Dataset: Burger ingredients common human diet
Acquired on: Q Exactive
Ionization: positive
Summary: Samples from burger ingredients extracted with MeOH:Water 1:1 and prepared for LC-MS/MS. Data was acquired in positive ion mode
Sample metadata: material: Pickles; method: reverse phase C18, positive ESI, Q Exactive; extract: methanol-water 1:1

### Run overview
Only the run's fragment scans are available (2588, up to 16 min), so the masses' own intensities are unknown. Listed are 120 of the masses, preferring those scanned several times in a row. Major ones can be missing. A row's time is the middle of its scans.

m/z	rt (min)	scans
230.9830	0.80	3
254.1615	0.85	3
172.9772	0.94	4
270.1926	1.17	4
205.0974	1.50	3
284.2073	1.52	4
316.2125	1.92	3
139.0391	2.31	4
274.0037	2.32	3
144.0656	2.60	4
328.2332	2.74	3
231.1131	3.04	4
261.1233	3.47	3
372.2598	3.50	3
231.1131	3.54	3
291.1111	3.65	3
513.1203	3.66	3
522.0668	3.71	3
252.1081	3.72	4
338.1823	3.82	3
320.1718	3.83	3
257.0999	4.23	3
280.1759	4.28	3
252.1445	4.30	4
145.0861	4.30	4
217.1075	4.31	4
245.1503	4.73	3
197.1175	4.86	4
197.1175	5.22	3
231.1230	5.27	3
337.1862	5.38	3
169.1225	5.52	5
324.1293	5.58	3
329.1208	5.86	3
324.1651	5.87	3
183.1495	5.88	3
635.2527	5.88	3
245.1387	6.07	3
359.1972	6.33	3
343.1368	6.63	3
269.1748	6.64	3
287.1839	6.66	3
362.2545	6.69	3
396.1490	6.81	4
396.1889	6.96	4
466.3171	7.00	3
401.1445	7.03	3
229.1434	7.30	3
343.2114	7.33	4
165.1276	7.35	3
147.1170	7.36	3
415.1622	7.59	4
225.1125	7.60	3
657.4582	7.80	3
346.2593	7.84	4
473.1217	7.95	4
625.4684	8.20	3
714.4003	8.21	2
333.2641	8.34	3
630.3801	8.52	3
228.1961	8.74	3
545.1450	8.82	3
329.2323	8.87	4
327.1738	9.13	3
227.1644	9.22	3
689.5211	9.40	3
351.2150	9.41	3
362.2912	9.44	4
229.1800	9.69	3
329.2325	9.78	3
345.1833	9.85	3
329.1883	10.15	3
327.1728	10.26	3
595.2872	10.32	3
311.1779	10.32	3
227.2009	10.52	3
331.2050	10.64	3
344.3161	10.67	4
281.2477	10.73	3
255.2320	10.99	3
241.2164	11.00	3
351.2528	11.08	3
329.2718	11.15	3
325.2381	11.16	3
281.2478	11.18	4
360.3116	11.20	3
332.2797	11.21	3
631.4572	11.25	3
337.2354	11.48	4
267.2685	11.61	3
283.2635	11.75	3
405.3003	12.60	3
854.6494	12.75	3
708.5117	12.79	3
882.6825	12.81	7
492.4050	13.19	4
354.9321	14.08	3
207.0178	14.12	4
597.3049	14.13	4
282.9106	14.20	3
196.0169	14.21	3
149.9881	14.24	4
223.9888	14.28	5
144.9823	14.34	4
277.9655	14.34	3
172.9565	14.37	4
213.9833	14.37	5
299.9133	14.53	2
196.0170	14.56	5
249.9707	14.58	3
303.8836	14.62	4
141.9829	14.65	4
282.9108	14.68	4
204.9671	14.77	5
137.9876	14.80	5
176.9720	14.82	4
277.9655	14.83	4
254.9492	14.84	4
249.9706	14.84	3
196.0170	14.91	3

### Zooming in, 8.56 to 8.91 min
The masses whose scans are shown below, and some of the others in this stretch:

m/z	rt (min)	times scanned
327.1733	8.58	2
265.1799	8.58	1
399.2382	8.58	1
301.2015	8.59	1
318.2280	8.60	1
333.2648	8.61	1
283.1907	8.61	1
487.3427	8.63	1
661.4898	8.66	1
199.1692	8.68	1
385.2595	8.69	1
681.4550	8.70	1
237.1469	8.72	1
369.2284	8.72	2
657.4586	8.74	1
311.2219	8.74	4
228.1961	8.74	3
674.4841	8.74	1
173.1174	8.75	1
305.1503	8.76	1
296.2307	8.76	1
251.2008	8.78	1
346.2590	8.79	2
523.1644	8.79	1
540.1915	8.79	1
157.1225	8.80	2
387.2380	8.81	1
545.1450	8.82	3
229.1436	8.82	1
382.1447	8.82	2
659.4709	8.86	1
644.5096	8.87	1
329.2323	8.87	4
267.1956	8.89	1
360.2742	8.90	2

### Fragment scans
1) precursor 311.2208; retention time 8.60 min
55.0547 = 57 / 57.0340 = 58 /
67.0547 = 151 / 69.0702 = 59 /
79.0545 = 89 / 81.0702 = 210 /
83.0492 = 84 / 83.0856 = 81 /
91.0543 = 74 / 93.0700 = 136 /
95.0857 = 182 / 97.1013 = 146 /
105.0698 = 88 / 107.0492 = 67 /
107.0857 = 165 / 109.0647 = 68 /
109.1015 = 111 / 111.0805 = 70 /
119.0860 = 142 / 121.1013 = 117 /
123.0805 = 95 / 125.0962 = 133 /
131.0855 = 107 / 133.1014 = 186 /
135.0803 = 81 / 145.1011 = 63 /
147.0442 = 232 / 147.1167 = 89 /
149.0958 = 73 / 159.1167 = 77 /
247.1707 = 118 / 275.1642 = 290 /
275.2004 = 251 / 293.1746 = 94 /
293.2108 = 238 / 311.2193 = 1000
Precursor loses H2O to 293.2108, 2 H2O to 275.2004. Low-mass fragments fit 147.1167 C11H15+, 125.0962 C8H13O+, 123.0805 C8H11O+, 119.0860 C9H11+, 111.0805 C7H11O+, 109.1015 C8H13+, 109.0647 C7H9O+, 107.0857 C8H11+, 107.0492 C7H7O+, 105.0698 C8H9+, 97.1013 C7H13+, 95.0857 C7H11+, 93.0700 C7H9+, 91.0543 C7H7+, 83.0856 C6H11+, 83.0492 C5H7O+, 81.0702 C6H9+, 79.0545 C6H7+, 69.0702 C5H9+, 67.0547 C5H7+, 57.0340 C3H5O+, 55.0547 C4H7+. Commonly read as 91.0543 (benzyl or tropylium), though other structures fit.

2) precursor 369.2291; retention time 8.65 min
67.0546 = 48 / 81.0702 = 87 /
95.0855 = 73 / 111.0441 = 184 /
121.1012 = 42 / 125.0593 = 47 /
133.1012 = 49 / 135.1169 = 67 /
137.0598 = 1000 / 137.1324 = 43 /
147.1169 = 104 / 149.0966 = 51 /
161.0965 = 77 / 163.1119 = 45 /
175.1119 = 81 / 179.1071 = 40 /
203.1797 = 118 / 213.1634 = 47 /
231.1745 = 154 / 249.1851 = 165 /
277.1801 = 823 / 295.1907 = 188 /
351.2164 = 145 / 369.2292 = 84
Ion C20H33O6+, likely [M+H]+ of C20H32O6; structure open. Confidence 0.83.
Peak formulas, by exact mass:
- 67.0546: C5H7+
- 81.0702: C6H9+
- 95.0855: C7H11+
- 111.0441: C6H7O2+
- 125.0593: C7H9O2+
- 137.0598: C8H9O2+
- 137.1324: C10H17+
- 147.1169: C11H15+
- 149.0966: C10H13O+
- 161.0965: C11H13O+
- 163.1119: C11H15O+
- 175.1119: C12H15O+
- 179.1071: C11H15O2+
- 203.1797: C15H23+
- 231.1745: C16H23O+
- 249.1851: C16H25O2+
- 277.1801: C17H25O3+ (loss of C3H8O3)
- 295.1907: C17H27O4+ (loss of C3H6O2)
- 351.2164: C20H31O5+ (loss of H2O)
- 369.2292: C20H33O6+ precursor

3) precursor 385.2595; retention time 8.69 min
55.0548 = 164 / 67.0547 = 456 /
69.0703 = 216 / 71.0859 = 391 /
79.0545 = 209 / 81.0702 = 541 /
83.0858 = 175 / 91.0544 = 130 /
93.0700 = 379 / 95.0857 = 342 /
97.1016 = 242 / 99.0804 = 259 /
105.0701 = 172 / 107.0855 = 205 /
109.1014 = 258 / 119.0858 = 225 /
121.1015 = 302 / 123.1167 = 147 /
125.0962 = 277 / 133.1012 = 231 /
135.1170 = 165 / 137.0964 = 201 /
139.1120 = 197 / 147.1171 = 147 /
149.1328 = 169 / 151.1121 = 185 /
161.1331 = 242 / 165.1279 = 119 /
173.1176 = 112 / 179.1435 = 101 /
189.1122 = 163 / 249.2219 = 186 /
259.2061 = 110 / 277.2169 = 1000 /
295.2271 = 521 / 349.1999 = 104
Tentatively the lipid MG 18:3;O2 (C21H36O6, [M+H]+). This scan alone may not settle the call. Confidence 0.52.
Peak formulas, by exact mass:
- 55.0548: C4H7+
- 67.0547: C5H7+
- 69.0703: C5H9+
- 71.0859: C5H11+
- 79.0545: C6H7+
- 81.0702: C6H9+
- 83.0858: C6H11+
- 91.0544: C7H7+
- 93.0700: C7H9+
- 95.0857: C7H11+
- 97.1016: C7H13+
- 99.0804: C6H11O+
- 105.0701: C8H9+
- 107.0855: C8H11+
- 109.1014: C8H13+
- 119.0858: C9H11+
- 123.1167: C9H15+
- 125.0962: C8H13O+
- 137.0964: C9H13O+
- 139.1120: C9H15O+
- 147.1171: C11H15+
- 149.1328: C11H17+
- 151.1121: C10H15O+
- 161.1331: C12H17+
- 165.1279: C11H17O+
- 173.1176: C9H17O3+
- 179.1435: C12H19O+
- 189.1122: C9H17O4+
- 249.2219: C17H29O+
- 259.2061: C18H27O+
- 277.2169: C18H29O2+
- 295.2271: C18H31O3+ (loss of C3H6O3)

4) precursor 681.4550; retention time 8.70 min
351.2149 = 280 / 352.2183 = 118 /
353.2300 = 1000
Ranked ion formulas (unconfirmed): C36H66NaO10+, score 0.17.

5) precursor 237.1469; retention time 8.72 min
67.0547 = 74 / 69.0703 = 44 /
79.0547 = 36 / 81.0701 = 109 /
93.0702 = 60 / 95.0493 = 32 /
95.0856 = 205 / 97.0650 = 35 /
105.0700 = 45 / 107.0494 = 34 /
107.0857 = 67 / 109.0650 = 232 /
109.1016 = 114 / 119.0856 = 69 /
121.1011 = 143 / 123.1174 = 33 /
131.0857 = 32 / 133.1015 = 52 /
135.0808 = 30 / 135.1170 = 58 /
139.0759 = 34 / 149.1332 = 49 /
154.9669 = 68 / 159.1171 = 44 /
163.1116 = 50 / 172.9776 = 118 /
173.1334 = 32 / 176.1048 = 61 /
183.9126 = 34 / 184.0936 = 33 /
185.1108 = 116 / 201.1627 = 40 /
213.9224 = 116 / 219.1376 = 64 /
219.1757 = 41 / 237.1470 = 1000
Ion C12H22NaO3+, likely [M+Na]+ of C12H22O3; structure open. This scan alone may not settle the call. Confidence 0.73.
Peak formulas, by exact mass:
- 67.0547: C5H7+
- 69.0703: C5H9+
- 79.0547: C6H7+
- 81.0701: C6H9+
- 93.0702: C7H9+
- 95.0493: C6H7O+
- 95.0856: C7H11+
- 97.0650: C6H9O+
- 105.0700: C8H9+
- 107.0494: C7H7O+
- 107.0857: C8H11+
- 109.0650: C7H9O+
- 109.1016: C8H13+
- 119.0856: C9H11+
- 123.1174: C9H15+
- 131.0857: C10H11+
- 135.0808: C9H11O+
- 139.0759: C8H11O2+
- 149.1332: C11H17+
- 159.1171: C12H15+
- 163.1116: C11H15O+
- 237.1470: C12H22NaO3+ precursor

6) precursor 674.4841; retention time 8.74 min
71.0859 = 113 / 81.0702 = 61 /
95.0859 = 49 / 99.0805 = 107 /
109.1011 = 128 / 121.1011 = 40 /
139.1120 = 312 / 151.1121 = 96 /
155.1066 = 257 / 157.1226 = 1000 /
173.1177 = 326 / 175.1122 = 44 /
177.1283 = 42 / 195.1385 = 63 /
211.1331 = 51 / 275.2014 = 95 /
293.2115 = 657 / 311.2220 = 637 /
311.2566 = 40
Tentative composition C36H68NO10+. Confidence 0.50.
Peak formulas, by exact mass:
- 71.0859: C5H11+
- 81.0702: C6H9+
- 95.0859: C7H11+
- 99.0805: C6H11O+
- 109.1011: C8H13+
- 139.1120: C9H15O+
- 151.1121: C10H15O+
- 155.1066: C9H15O2+
- 157.1226: C9H17O2+
- 173.1177: C9H17O3+
- 175.1122: C12H15O+
- 177.1283: C12H17O+
- 195.1385: C12H19O2+
- 211.1331: C12H19O3+
- 275.2014: C18H27O2+
- 293.2115: C18H29O3+
- 311.2220: C18H31O4+

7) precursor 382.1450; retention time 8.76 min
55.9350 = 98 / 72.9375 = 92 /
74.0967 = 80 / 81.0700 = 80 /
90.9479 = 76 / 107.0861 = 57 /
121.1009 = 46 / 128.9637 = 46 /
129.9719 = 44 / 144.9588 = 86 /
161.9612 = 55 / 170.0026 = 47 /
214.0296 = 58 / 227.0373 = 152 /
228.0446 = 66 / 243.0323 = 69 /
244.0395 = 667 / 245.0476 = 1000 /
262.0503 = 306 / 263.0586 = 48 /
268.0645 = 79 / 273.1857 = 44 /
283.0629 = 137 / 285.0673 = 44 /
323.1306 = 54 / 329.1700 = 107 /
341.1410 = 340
Probably not a sample metabolite as such: iron adduct ion, FeC18H30O5+. Confidence 0.52.

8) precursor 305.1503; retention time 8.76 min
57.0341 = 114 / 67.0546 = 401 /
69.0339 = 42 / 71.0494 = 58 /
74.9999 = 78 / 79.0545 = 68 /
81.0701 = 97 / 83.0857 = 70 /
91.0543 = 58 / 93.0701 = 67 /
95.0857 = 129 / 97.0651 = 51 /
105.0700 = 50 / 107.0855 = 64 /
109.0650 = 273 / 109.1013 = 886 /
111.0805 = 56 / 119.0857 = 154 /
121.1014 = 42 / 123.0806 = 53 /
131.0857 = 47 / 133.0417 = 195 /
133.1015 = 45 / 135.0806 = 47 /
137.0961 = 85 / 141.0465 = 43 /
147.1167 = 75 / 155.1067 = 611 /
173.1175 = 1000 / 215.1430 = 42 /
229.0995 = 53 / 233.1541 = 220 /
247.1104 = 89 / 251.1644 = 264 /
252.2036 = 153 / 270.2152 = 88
Ranked ion formulas (unconfirmed): C16H21N2O4+, score 0.11. Low-mass fragments fit 173.1175 C9H17O3+, 155.1067 C9H15O2+, 147.1167 C11H15+, 137.0961 C9H13O+, 123.0806 C8H11O+, 119.0857 C9H11+, 111.0805 C7H11O+, 109.1013 C8H13+, 109.0650 C7H9O+, 107.0855 C8H11+, 105.0700 C8H9+, 97.0651 C6H9O+, 95.0857 C7H11+, 93.0701 C7H9+, 91.0543 C7H7+, 83.0857 C6H11+, 81.0701 C6H9+, 79.0545 C6H7+, 71.0494 C4H7O+, 67.0546 C5H7+, 57.0341 C3H5O+.

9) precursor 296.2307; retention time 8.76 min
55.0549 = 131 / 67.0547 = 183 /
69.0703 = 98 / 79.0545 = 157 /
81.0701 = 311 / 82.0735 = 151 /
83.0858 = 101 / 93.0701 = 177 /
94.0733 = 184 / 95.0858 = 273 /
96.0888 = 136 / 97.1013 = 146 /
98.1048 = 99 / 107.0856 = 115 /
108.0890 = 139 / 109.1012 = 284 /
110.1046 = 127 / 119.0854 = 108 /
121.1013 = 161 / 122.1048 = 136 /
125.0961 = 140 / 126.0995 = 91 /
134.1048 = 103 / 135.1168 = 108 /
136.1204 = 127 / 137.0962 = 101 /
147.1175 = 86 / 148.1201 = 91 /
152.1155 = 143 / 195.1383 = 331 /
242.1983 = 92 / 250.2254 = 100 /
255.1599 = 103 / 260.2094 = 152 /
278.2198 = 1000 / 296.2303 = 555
Composition C18H31O3+; not identified further. What was isolated is the M+1 isotope of that ion. Confidence 0.98.

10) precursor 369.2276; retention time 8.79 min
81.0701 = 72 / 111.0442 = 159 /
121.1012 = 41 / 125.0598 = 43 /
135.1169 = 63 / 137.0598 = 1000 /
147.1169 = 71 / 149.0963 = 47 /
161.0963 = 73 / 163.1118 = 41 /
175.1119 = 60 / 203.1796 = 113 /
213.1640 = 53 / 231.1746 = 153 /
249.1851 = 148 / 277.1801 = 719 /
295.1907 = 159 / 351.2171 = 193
Composition C20H33O6+; not identified further. Confidence 0.92.
Peak formulas, by exact mass:
- 81.0701: C6H9+
- 111.0442: C6H7O2+
- 125.0598: C7H9O2+
- 137.0598: C8H9O2+
- 147.1169: C11H15+
- 149.0963: C10H13O+
- 161.0963: C11H13O+
- 163.1118: C11H15O+
- 175.1119: C12H15O+
- 203.1796: C15H23+
- 231.1746: C16H23O+
- 249.1851: C16H25O2+
- 277.1801: C17H25O3+ (loss of C3H8O3)
- 295.1907: C17H27O4+ (loss of C3H6O2)
- 351.2171: C20H31O5+ (loss of H2O)

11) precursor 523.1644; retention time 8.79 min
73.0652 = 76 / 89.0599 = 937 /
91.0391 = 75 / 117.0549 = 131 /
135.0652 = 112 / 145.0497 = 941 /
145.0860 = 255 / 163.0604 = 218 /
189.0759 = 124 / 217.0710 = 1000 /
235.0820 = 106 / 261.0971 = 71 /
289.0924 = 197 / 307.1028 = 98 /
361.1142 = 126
Tentative composition C21H31O15+. Confidence 0.61.
Candidates for C21H30O15 [M+H]+, with the chance of each:
- CC(O)C(=O)OC(C)C(=O)OC(C)C(=O)OC(C)C(=O)OC(C)C(=O)OC(C)C(=O)OC(C)C(=O)O, p=49%
- not listed, p=51%
Peak formulas, by exact mass:
- 73.0652: C4H9O+
- 89.0599: C4H9O2+
- 91.0391: C3H7O3+
- 117.0549: C5H9O3+
- 135.0652: C5H11O4+
- 145.0497: C6H9O4+
- 145.0860: C7H13O3+
- 163.0604: C6H11O5+
- 189.0759: C8H13O5+
- 217.0710: C9H13O6+
- 235.0820: C9H15O7+
- 261.0971: C11H17O7+
- 289.0924: C12H17O8+
- 307.1028: C12H19O9+
- 361.1142: C15H21O10+

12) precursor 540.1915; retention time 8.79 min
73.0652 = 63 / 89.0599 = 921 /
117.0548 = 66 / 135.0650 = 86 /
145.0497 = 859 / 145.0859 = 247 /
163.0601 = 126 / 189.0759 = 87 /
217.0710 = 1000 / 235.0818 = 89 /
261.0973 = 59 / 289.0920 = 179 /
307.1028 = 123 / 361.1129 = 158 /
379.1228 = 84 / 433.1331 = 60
[M+NH4]+ of C21H30O15; best candidate, uncertain: CC(O)C(=O)OC(C)C(=O)OC(C)C(=O)OC(C)C(=O)OC(C)C(=O)OC(C)C(=O)OC(C)C(=O)O. Confidence 0.67. Likely class: Carboxylic acids and derivatives.
Candidates for C21H30O15 [M+NH4]+, with the chance of each:
- CC(O)C(=O)OC(C)C(=O)OC(C)C(=O)OC(C)C(=O)OC(C)C(=O)OC(C)C(=O)OC(C)C(=O)O, p=67%
- not listed, p=33%
Peak formulas, by exact mass:
- 73.0652: C4H9O+
- 89.0599: C4H9O2+
- 117.0548: C5H9O3+
- 135.0650: C5H11O4+
- 145.0497: C6H9O4+
- 145.0859: C7H13O3+
- 163.0601: C6H11O5+
- 189.0759: C8H13O5+
- 217.0710: C9H13O6+
- 235.0818: C9H15O7+
- 261.0973: C11H17O7+
- 289.0920: C12H17O8+
- 307.1028: C12H19O9+
- 361.1129: C15H21O10+
- 379.1228: C15H23O11+
- 433.1331: C18H25O12+

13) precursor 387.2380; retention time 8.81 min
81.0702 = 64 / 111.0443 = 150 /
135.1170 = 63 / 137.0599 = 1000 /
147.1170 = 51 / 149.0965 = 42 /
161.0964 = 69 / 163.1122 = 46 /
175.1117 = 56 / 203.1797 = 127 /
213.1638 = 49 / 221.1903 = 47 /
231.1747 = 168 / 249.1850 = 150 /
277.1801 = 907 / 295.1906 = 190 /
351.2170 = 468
Ion C20H35O7+, likely [M+H]+ of C20H34O7; structure open. Confidence 0.74.
Candidates for C20H34O7 [M+H]+, with the chance of each:
- CC1=C(C)C(O)(CCCCCCCCCCC(=O)OCC(O)CO)OC1=O (in silico), p=15%
- not listed, p=85%
Peak formulas, by exact mass:
- 81.0702: C6H9+
- 111.0443: C6H7O2+
- 137.0599: C8H9O2+
- 147.1170: C11H15+
- 149.0965: C10H13O+
- 161.0964: C11H13O+
- 163.1122: C11H15O+
- 175.1117: C12H15O+
- 203.1797: C15H23+
- 221.1903: C15H25O+
- 249.1850: C16H25O2+
- 277.1801: C17H25O3+
- 295.1906: C17H27O4+ (loss of C3H8O3)
- 351.2170: C20H31O5+ (loss of 2 H2O)

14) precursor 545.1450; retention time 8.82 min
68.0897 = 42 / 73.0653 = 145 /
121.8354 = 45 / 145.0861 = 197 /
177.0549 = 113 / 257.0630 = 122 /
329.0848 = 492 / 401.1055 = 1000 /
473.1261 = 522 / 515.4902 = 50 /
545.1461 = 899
Elutes with scan 12, and together they fit one molecule, C21H30O15, as [M+NH4]+ there and [M+Na]+ here. [M+Na]+ of C21H30O15; best candidate, uncertain: CC(O)C(=O)OC(C)C(=O)OC(C)C(=O)OC(C)C(=O)OC(C)C(=O)OC(C)C(=O)OC(C)C(=O)O. Confidence 0.67.
Candidates for C21H30O15 [M+Na]+, with the chance of each:
- CC(O)C(=O)OC(C)C(=O)OC(C)C(=O)OC(C)C(=O)OC(C)C(=O)OC(C)C(=O)OC(C)C(=O)O, p=67%
- not listed, p=33%
Peak formulas, by exact mass:
- 73.0653: C4H9O+
- 145.0861: C7H13O3+
- 177.0549: C10H9O3+
- 257.0630: C9H14NaO7+
- 329.0848: C12H18NaO9+
- 401.1055: C15H22NaO11+
- 473.1261: C18H26NaO13+ (loss of C3H4O2)
- 545.1461: C21H30NaO15+ precursor

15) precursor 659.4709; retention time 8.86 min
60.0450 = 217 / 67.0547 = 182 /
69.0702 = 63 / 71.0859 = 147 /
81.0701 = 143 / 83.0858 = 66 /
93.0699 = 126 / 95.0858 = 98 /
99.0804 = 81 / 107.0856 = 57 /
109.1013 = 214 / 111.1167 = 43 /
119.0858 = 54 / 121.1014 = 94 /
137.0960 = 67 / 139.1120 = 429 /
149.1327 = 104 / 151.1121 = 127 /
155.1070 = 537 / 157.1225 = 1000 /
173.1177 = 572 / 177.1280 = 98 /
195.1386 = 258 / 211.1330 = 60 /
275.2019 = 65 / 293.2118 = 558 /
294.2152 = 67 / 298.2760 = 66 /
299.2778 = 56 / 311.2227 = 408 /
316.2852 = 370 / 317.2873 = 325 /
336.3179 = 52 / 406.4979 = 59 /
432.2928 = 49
Low-mass fragments fit 173.1177 C9H17O3+, 157.1225 C9H17O2+, 155.1070 C9H15O2+, 151.1121 C10H15O+, 149.1327 C11H17+, 139.1120 C9H15O+, 137.0960 C9H13O+, 119.0858 C9H11+, 109.1013 C8H13+, 107.0856 C8H11+, 99.0804 C6H11O+, 95.0858 C7H11+, 93.0699 C7H9+, 83.0858 C6H11+, 81.0701 C6H9+, 71.0859 C5H11+, 69.0702 C5H9+, 67.0547 C5H7+, 60.0450 C2H6NO+.

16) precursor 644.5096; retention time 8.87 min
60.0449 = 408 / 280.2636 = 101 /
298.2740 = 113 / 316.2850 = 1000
Tentative composition C36H70NO8+. Confidence 0.52.
Peak formulas, by exact mass:
- 60.0449: C2H6NO+
- 280.2636: C18H34NO+
- 298.2740: C18H36NO2+
- 316.2850: C18H38NO3+

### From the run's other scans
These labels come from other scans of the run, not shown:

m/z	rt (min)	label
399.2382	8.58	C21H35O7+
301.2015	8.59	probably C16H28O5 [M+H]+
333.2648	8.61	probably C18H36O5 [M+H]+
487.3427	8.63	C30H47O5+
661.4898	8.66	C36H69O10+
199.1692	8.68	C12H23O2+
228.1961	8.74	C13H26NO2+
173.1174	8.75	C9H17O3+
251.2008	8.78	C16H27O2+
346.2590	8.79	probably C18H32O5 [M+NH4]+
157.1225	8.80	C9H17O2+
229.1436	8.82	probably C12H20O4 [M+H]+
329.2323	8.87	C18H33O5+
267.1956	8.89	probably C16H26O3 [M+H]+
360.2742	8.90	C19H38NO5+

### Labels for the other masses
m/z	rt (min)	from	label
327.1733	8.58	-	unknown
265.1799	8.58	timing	probably [M+H-2H2O]+ of the molecule that gives 301.2015 (C16H28O5)
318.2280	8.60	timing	probably [M+NH4]+ of the molecule that gives 301.2015 (C16H28O5)
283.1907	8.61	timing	probably [M+H-H2O]+ of the molecule that gives 301.2015 (C16H28O5)
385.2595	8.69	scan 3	tentatively MG 18:3;O2, C21H36O6 [M+H]+
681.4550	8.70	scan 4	unknown
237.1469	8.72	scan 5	probably C12H22O3 [M+Na]+
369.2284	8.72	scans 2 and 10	probably C20H32O6 [M+H]+
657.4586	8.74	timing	probably [2M+H]+ of the molecule that gives 346.2590 (C18H32O5)
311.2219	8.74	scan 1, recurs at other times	unknown (perhaps background, or a peak's tail)
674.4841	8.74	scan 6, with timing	probably [2M+NH4]+ of the molecule that gives 346.2590 (C18H32O5)
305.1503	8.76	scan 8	unknown
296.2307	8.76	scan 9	perhaps an isotope peak of C18H31O3+
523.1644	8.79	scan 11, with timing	probably [M+H]+ of the molecule that gives 540.1915 (C21H30O15)
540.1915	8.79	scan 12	tentatively CC(O)C(=O)OC(C)C(=O)OC(C)C(=O)OC(C)C(=O)OC(C)C(=O)OC(C)C(=O)OC(C)C(=O)O, C21H30O15 [M+NH4]+
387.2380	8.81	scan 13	probably C20H34O7 [M+H]+
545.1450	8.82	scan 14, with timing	probably [M+Na]+ of the molecule that gives 540.1915 (C21H30O15)
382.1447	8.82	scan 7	probably an iron adduct ion
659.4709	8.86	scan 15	unknown
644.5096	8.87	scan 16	tentatively C36H70NO8+

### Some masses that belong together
- At 8.59 min, 4 masses probably come from one molecule, C16H28O5: 301.2015 [M+H]+, 318.2280 [M+NH4]+, 283.1907 [M+H-H2O]+ and 265.1799 [M+H-2H2O]+.
- At 8.79 min, 3 masses probably come from one molecule, C18H32O5: 346.2590 [M+NH4]+, 657.4586 [2M+H]+ and 674.4841 [2M+NH4]+.
- At 8.79 min, 3 masses probably come from one molecule, tentatively CC(O)C(=O)OC(C)C(=O)OC(C)C(=O)OC(C)C(=O)OC(C)C(=O)OC(C)C(=O)OC(C)C(=O)O (C21H30O15): 540.1915 [M+NH4]+, 523.1644 [M+H]+ and 545.1450 [M+Na]+.